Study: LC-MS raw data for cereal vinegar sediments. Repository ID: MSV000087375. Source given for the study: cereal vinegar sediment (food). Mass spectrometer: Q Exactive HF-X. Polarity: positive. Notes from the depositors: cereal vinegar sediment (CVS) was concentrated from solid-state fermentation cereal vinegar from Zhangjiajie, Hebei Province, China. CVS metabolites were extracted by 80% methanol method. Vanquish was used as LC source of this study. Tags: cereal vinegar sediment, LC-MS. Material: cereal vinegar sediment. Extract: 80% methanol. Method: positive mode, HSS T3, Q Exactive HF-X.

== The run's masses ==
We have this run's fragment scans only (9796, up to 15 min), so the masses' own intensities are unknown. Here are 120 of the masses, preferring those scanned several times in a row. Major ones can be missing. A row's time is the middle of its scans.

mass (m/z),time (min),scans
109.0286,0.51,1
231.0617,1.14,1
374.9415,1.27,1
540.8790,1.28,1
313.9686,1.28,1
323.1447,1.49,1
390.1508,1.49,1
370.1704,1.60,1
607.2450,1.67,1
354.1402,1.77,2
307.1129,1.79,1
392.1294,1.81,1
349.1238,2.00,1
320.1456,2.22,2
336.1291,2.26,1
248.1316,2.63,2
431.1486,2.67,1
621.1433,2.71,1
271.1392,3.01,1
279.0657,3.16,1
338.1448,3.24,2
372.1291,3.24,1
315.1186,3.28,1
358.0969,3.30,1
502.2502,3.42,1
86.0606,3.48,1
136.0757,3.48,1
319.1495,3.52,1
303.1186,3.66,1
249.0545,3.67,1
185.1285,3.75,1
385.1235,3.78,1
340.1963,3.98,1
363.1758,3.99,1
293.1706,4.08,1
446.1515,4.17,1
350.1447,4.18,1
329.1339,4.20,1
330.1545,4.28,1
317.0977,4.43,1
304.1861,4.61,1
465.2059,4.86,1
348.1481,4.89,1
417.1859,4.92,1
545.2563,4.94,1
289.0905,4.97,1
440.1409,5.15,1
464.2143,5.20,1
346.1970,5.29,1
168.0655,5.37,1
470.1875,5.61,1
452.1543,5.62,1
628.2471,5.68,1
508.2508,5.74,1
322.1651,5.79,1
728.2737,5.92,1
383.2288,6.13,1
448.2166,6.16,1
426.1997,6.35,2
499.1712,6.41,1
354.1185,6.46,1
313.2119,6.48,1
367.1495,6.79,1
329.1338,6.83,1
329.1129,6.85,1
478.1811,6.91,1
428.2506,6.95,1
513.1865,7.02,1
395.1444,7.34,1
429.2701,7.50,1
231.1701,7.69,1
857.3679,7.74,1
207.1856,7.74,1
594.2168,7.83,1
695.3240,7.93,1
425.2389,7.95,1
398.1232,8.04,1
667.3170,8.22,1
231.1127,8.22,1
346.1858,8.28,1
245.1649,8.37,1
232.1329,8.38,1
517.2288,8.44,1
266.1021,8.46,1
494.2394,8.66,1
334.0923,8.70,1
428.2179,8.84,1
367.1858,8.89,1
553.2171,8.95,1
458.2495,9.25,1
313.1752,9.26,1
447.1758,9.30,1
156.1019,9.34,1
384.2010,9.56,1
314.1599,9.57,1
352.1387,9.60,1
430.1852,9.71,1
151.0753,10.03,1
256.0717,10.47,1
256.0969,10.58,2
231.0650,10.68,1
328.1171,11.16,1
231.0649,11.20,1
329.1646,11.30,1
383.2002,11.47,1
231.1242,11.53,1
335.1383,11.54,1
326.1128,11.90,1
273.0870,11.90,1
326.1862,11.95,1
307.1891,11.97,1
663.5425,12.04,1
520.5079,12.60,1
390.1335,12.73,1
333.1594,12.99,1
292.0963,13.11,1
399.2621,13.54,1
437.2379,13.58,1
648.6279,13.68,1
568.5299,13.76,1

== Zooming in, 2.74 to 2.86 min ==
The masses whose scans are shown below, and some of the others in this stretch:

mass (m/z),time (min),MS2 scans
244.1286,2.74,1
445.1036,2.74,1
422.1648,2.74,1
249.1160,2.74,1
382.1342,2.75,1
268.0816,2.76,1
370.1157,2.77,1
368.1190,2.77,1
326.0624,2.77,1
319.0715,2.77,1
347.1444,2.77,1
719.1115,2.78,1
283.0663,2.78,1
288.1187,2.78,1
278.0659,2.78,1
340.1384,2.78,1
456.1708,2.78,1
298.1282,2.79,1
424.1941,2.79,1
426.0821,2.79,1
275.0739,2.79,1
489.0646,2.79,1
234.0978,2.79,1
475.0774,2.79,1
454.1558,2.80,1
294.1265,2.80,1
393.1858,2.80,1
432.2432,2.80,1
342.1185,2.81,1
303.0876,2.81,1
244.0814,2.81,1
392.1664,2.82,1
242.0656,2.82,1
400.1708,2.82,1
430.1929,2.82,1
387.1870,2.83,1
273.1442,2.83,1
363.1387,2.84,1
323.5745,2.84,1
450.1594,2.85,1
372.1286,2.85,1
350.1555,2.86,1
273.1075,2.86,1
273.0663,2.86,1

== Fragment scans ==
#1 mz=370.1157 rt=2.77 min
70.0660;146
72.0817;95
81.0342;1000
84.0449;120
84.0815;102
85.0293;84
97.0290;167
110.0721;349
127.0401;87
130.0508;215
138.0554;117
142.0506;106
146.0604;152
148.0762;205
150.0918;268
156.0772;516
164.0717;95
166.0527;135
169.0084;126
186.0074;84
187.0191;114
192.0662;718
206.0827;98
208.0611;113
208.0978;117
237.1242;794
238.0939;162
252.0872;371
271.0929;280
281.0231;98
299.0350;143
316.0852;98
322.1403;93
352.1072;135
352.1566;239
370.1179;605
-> Mass differences fit H2O to 352.1072. Fragments with one fitting formula: 156.0772 C6H10N3O2+, 150.0918 C9H12NO+, 142.0506 C6H8NO3+, 138.0554 C7H8NO2+, 130.0508 C5H8NO3+, 127.0401 C6H7O3+, 110.0721 C5H8N3+, 97.0290 C5H5O2+, 85.0293 C4H5O2+, 84.0815 C5H10N+, 84.0449 C4H6NO+, 81.0342 C5H5O+, 72.0817 C4H10N+, 70.0660 C4H8N+. Commonly read as 110.0721 (histidine immonium), though other structures fit.

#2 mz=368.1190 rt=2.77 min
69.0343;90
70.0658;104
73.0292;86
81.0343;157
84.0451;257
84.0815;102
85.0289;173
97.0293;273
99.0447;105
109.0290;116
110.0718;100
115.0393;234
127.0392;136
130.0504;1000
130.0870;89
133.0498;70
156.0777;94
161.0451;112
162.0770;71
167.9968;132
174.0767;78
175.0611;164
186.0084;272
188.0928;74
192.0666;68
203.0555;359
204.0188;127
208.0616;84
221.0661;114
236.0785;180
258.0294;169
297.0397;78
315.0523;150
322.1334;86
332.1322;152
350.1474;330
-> Best ion formula, uncertain: C13H22NO11+.
Assigned peaks: 236.0785: C8H14NO7+ | 221.0661: C8H13O7+ | 208.0616: C10H10NO4+ | 203.0555: C8H11O6+ | 192.0666: C10H10NO3+ | 188.0928: C8H14NO4+ | 175.0611: C7H11O5+ | 174.0767: C7H12NO4+ | 162.0770: C6H12NO4+ | 161.0451: C6H9O5+ | 133.0498: C5H9O4+ | 130.0870: C6H12NO2+ | 130.0504: C5H8NO3+ | 127.0392: C6H7O3+ | 115.0393: C5H7O3+ | 109.0290: C6H5O2+ | 99.0447: C5H7O2+ | 97.0293: C5H5O2+ | 85.0289: C4H5O2+ | 84.0815: C5H10N+ | 84.0451: C4H6NO+ | 81.0343: C5H5O+ | 73.0292: C3H5O2+ | 70.0658: C4H8N+ | 69.0343: C4H5O+

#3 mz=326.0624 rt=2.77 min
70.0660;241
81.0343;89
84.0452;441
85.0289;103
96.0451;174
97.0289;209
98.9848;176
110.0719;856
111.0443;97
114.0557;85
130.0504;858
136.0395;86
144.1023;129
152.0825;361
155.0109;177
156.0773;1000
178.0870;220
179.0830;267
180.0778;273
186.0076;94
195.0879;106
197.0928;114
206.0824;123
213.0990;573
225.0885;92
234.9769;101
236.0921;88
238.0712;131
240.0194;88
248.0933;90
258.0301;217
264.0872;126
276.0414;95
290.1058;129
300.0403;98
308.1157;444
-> Fragments with one fitting formula: 156.0773 C6H10N3O2+, 152.0825 C7H10N3O+, 144.1023 C7H14NO2+, 130.0504 C5H8NO3+, 114.0557 C5H8NO2+, 111.0443 C6H7O2+, 110.0719 C5H8N3+, 97.0289 C5H5O2+, 96.0451 C5H6NO+, 85.0289 C4H5O2+, 84.0452 C4H6NO+, 81.0343 C5H5O+, 70.0660 C4H8N+. Commonly read as 110.0719 (histidine immonium), 84.0452 (glutamate or glutamine fragment), 70.0660 (proline immonium), though other structures fit.

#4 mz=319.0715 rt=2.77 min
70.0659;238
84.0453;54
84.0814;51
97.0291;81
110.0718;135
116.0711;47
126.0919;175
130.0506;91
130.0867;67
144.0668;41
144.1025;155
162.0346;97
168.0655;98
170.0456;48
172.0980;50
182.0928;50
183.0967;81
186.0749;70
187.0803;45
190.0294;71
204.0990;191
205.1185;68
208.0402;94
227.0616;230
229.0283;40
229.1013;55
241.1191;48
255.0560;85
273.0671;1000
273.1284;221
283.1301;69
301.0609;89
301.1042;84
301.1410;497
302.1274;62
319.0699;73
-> Mass differences fit CH2O2 to 273.0671. Fragments with one fitting formula: 172.0980 C8H14NO3+, 144.1025 C7H14NO2+, 130.0867 C6H12NO2+, 130.0506 C5H8NO3+, 126.0919 C7H12NO+, 110.0718 C5H8N3+, 97.0291 C5H5O2+, 84.0814 C5H10N+, 84.0453 C4H6NO+, 70.0659 C4H8N+. Commonly read as 70.0659 (proline immonium), though other structures fit.

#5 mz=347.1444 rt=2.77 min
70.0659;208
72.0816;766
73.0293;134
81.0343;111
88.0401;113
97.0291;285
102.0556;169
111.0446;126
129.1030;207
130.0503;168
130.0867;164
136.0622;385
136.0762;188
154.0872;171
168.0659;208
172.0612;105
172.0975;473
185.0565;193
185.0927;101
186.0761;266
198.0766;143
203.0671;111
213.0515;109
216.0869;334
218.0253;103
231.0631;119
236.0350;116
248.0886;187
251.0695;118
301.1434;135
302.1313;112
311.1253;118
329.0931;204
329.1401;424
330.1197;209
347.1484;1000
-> C14H23N2O8+; most likely C14H22N2O8 as [M+H]+. No structure assigned.
Assigned peaks: 347.1484: C14H23N2O8+ (precursor) | 330.1197: C14H20NO8+ | 311.1253: C14H19N2O6+ | 231.0631: C8H11N2O6+ | 216.0869: C9H14NO5+ | 213.0515: C8H9N2O5+ | 203.0671: C7H11N2O5+ | 198.0766: C9H12NO4+ | 186.0761: C8H12NO4+ | 185.0927: C8H13N2O3+ | 185.0565: C7H9N2O4+ | 172.0975: C8H14NO3+ | 172.0612: C7H10NO4+ | 168.0659: C8H10NO3+ | 154.0872: C8H12NO2+ | 136.0762: C8H10NO+ | 130.0867: C6H12NO2+ | 130.0503: C5H8NO3+ | 129.1030: C6H13N2O+ | 111.0446: C6H7O2+ | 102.0556: C4H8NO2+ | 97.0291: C5H5O2+ | 88.0401: C3H6NO2+ | 81.0343: C5H5O+ | 73.0293: C3H5O2+ | 72.0816: C4H10N+ | 70.0659: C4H8N+

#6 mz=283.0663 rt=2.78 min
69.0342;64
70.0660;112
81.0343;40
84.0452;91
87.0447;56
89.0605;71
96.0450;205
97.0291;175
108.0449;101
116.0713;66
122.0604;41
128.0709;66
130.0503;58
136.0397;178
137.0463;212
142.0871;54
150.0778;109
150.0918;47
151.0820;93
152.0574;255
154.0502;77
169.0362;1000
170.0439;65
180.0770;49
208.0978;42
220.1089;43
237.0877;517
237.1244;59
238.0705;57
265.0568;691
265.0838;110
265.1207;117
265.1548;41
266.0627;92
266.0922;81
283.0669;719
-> Probably not a sample metabolite as such: calcium adduct ion, CaC10H17N3O2S+.

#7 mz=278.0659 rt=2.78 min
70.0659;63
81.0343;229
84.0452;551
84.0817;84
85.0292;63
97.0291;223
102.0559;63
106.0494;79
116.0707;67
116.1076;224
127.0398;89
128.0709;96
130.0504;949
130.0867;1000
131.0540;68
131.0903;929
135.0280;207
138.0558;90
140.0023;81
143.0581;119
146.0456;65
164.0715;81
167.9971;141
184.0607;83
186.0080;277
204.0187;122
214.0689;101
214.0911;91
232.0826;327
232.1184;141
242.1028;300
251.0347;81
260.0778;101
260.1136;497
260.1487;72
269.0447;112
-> Fragments with one fitting formula: 146.0456 C5H8NO4+, 138.0558 C7H8NO2+, 130.0504 C5H8NO3+, 127.0398 C6H7O3+, 102.0559 C4H8NO2+, 97.0291 C5H5O2+, 85.0292 C4H5O2+, 84.0817 C5H10N+, 84.0452 C4H6NO+, 81.0343 C5H5O+, 70.0659 C4H8N+. Commonly read as 84.0452 (glutamate or glutamine fragment), though other structures fit.

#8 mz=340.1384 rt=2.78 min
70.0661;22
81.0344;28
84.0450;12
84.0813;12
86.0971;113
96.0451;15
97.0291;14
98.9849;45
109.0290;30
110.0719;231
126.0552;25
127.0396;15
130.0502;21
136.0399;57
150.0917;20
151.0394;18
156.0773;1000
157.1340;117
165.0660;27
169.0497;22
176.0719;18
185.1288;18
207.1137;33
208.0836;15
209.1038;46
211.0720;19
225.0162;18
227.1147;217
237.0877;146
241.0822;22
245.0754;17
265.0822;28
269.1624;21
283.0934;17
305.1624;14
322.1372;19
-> Fragments with one fitting formula: 157.1340 C8H17N2O+, 156.0773 C6H10N3O2+, 110.0719 C5H8N3+, 86.0971 C5H12N+. Commonly read as 110.0719 (histidine immonium), though other structures fit.

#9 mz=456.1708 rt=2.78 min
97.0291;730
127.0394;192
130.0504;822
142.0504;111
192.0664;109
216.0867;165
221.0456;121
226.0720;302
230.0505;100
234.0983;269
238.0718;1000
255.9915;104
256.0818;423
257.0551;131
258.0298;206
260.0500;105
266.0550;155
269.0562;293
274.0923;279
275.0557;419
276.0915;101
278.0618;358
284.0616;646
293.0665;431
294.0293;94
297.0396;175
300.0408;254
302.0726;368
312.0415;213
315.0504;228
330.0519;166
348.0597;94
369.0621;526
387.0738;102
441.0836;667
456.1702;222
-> Composition C17H30NO13+; not identified further.
Assigned peaks: 456.1702: C17H30NO13+ (precursor) | 302.0726: C8H16NO11+ | 293.0665: C14H13O7+ | 284.0616: C8H14NO10+ | 274.0923: C11H16NO7+ | 238.0718: C11H12NO5+ | 234.0983: C9H16NO6+ | 226.0720: C10H12NO5+ | 221.0456: C11H9O5+ | 216.0867: C9H14NO5+ | 192.0664: C10H10NO3+ | 142.0504: C6H8NO3+ | 130.0504: C5H8NO3+ | 127.0394: C6H7O3+ | 97.0291: C5H5O2+

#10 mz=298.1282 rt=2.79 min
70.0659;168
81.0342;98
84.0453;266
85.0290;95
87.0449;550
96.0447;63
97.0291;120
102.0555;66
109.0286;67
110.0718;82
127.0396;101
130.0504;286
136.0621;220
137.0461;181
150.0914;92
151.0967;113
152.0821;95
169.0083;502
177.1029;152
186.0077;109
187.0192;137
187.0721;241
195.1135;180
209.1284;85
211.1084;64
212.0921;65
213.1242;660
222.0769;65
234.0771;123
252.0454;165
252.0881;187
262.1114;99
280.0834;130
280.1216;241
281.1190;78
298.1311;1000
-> Composition C14H20NO6+; not identified further. This scan alone may not settle the call.

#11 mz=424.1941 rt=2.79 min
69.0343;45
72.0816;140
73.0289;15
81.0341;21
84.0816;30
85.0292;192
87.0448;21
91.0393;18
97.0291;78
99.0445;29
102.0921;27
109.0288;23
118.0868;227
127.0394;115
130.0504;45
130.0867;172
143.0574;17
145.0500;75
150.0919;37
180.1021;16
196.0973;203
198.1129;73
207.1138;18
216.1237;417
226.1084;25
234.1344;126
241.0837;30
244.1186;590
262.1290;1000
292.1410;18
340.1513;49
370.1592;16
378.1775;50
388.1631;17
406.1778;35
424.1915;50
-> Fragments with one fitting formula: 130.0867 C6H12NO2+, 127.0394 C6H7O3+, 118.0868 C5H12NO2+, 97.0291 C5H5O2+, 85.0292 C4H5O2+, 72.0816 C4H10N+. Candidate ion formulas, none certain: C19H31NNaO8+, score 0.14.

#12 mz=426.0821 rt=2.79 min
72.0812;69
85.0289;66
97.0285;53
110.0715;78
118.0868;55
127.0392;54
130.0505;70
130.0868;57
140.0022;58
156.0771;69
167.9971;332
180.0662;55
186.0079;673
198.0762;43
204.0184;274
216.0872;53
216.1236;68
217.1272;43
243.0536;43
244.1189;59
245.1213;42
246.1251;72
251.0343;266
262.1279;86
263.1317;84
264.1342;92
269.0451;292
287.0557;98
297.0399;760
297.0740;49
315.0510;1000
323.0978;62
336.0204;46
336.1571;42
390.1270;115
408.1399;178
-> Mass differences fit C5H7NO3 to 297.0399. Fragments with one fitting formula: 156.0771 C6H10N3O2+, 130.0868 C6H12NO2+, 130.0505 C5H8NO3+, 127.0392 C6H7O3+, 118.0868 C5H12NO2+, 110.0715 C5H8N3+, 97.0285 C5H5O2+, 85.0289 C4H5O2+, 72.0812 C4H10N+.

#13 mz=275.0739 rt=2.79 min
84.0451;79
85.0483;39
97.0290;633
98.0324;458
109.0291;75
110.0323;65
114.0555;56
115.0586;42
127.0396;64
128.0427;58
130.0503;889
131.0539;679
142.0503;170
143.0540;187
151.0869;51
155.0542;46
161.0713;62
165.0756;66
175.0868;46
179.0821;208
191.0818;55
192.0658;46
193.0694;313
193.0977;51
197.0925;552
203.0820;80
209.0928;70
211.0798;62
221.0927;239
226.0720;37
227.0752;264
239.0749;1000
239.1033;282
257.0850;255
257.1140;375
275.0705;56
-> Fragments with one fitting formula: 142.0503 C6H8NO3+, 130.0503 C5H8NO3+, 114.0555 C5H8NO2+, 109.0291 C6H5O2+, 97.0290 C5H5O2+, 84.0451 C4H6NO+.

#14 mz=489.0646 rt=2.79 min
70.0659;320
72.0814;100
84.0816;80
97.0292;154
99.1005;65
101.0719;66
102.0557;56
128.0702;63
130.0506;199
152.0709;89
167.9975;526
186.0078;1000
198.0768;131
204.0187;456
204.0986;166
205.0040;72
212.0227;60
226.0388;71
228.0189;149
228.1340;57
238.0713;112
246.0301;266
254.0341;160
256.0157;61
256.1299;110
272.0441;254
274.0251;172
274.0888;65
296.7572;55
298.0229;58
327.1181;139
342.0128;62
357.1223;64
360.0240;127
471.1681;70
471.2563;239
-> Mass differences fit C5H7NO3 to 360.0240. Fragments with one fitting formula: 130.0506 C5H8NO3+, 102.0557 C4H8NO2+, 101.0719 C4H9N2O+, 97.0292 C5H5O2+, 84.0816 C5H10N+, 72.0814 C4H10N+, 70.0659 C4H8N+. Commonly read as 70.0659 (proline immonium), though other structures fit.

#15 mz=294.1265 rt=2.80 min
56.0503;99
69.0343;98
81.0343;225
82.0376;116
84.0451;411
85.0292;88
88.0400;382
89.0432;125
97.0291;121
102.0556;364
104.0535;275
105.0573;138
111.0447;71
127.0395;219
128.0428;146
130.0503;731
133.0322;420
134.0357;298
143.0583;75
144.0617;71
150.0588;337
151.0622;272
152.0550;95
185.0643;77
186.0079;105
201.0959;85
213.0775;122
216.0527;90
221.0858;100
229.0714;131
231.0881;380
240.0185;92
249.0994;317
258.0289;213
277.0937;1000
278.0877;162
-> Fragments with one fitting formula: 111.0447 C6H7O2+, 102.0556 C4H8NO2+, 97.0291 C5H5O2+, 88.0400 C3H6NO2+, 85.0292 C4H5O2+, 84.0451 C4H6NO+, 81.0343 C5H5O+, 69.0343 C4H5O+, 56.0503 C3H6N+. Commonly read as 84.0451 (glutamate or glutamine fragment), though other structures fit.

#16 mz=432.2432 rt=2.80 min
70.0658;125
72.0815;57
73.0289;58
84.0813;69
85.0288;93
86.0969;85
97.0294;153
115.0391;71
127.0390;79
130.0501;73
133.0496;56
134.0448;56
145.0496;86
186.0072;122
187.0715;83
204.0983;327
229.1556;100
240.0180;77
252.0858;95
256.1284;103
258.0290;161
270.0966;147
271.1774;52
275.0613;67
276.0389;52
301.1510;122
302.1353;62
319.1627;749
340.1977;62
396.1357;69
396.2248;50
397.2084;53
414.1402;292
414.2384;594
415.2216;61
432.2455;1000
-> Fragments with one fitting formula: 130.0501 C5H8NO3+, 115.0391 C5H7O3+, 97.0294 C5H5O2+, 86.0969 C5H12N+, 85.0288 C4H5O2+, 84.0813 C5H10N+, 73.0289 C3H5O2+, 72.0815 C4H10N+, 70.0658 C4H8N+. Commonly read as 70.0658 (proline immonium), though other structures fit.

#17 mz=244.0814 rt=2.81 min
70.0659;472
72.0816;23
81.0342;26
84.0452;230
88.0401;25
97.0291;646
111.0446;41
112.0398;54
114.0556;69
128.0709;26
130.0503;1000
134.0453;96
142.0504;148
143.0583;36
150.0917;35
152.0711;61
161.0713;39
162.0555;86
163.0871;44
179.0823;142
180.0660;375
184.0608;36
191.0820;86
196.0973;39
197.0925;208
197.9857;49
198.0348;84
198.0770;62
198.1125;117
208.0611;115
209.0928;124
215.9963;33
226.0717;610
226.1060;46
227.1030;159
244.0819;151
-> Composition C10H14NO6+; not identified further. Likely class: Carboxylic acids and derivatives.
Assigned peaks: 244.0819: C10H14NO6+ (precursor) | 226.0717: C10H12NO5+ | 208.0611: C10H10NO4+ | 198.0770: C9H12NO4+ | 180.0660: C9H10NO3+ | 162.0555: C9H8NO2+ | 152.0711: C8H10NO2+ | 142.0504: C6H8NO3+ | 134.0453: C4H8NO4+ | 130.0503: C5H8NO3+ | 114.0556: C5H8NO2+ | 112.0398: C5H6NO2+ | 111.0446: C6H7O2+ | 97.0291: C5H5O2+ | 84.0452: C4H6NO+ | 70.0659: C4H8N+

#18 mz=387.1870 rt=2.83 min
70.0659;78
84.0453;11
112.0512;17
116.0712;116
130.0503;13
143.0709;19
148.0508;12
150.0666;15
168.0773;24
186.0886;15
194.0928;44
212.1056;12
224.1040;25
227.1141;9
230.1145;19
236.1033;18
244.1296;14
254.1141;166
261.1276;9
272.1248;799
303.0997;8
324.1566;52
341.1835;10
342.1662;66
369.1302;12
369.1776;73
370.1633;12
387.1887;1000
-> C16H27N4O7+; most likely C16H26N4O7 as [M+H]+. No structure assigned. Likely class: Carboxylic acids and derivatives.
Assigned peaks: 387.1887: C16H27N4O7+ (precursor) | 369.1776: C16H25N4O6+ | 342.1662: C15H24N3O6+ | 324.1566: C15H22N3O5+ | 272.1248: C11H18N3O5+ | 254.1141: C11H16N3O4+ | 194.0928: C9H12N3O2+ | 116.0712: C5H10NO2+ | 70.0659: C4H8N+

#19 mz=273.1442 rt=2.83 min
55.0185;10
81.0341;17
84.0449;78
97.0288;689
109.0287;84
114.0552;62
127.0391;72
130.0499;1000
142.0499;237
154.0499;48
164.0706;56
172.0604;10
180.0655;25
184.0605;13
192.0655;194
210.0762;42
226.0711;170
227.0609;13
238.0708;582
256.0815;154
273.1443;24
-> Composition C12H21N2O5+; not identified further. Another ion of the same compound would help confirm this.
Assigned peaks: 273.1443: C12H21N2O5+ (precursor) | 210.0762: C10H12NO4+ | 192.0655: C10H10NO3+ | 164.0706: C9H10NO2+ | 154.0499: C7H8NO3+ | 142.0499: C6H8NO3+ | 130.0499: C5H8NO3+ | 127.0391: C6H7O3+ | 114.0552: C5H8NO2+ | 109.0287: C6H5O2+ | 97.0288: C5H5O2+ | 84.0449: C4H6NO+

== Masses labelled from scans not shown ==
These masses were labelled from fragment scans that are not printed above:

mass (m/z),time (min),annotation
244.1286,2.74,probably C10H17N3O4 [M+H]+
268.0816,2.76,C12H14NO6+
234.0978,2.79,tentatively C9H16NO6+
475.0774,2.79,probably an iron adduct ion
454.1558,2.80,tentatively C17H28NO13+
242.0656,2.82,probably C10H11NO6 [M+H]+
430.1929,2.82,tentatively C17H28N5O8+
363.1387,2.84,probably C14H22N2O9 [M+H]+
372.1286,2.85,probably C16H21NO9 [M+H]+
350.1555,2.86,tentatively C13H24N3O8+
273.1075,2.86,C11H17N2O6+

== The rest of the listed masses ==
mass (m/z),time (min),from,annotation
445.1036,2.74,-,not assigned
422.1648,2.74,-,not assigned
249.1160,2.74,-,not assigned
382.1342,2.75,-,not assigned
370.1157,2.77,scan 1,not assigned
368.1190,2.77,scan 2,tentatively C13H22NO11+
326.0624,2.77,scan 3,not assigned
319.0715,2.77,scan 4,not assigned
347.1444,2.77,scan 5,probably C14H22N2O8 [M+H]+
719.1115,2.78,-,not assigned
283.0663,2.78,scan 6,probably a calcium adduct ion
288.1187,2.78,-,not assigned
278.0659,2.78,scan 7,not assigned
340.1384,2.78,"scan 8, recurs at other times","not assigned (perhaps background, or a peak's tail)"
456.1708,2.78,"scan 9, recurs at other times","C17H30NO13+ (perhaps background, or a peak's tail)"
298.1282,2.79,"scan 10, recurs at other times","probably C14H20NO6+ (perhaps background, or a peak's tail)"
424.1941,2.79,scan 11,not assigned
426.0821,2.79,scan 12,not assigned
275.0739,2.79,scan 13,not assigned
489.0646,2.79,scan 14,not assigned
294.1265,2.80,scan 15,not assigned
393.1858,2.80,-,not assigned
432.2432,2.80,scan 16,not assigned
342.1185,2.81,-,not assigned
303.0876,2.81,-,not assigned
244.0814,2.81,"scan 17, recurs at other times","C10H14NO6+ (perhaps background, or a peak's tail)"
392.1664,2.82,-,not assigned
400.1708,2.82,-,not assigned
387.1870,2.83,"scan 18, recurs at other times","probably C16H26N4O7 [M+H]+ (perhaps background, or a peak's tail)"
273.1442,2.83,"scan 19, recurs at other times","probably C12H21N2O5+ (perhaps background, or a peak's tail)"
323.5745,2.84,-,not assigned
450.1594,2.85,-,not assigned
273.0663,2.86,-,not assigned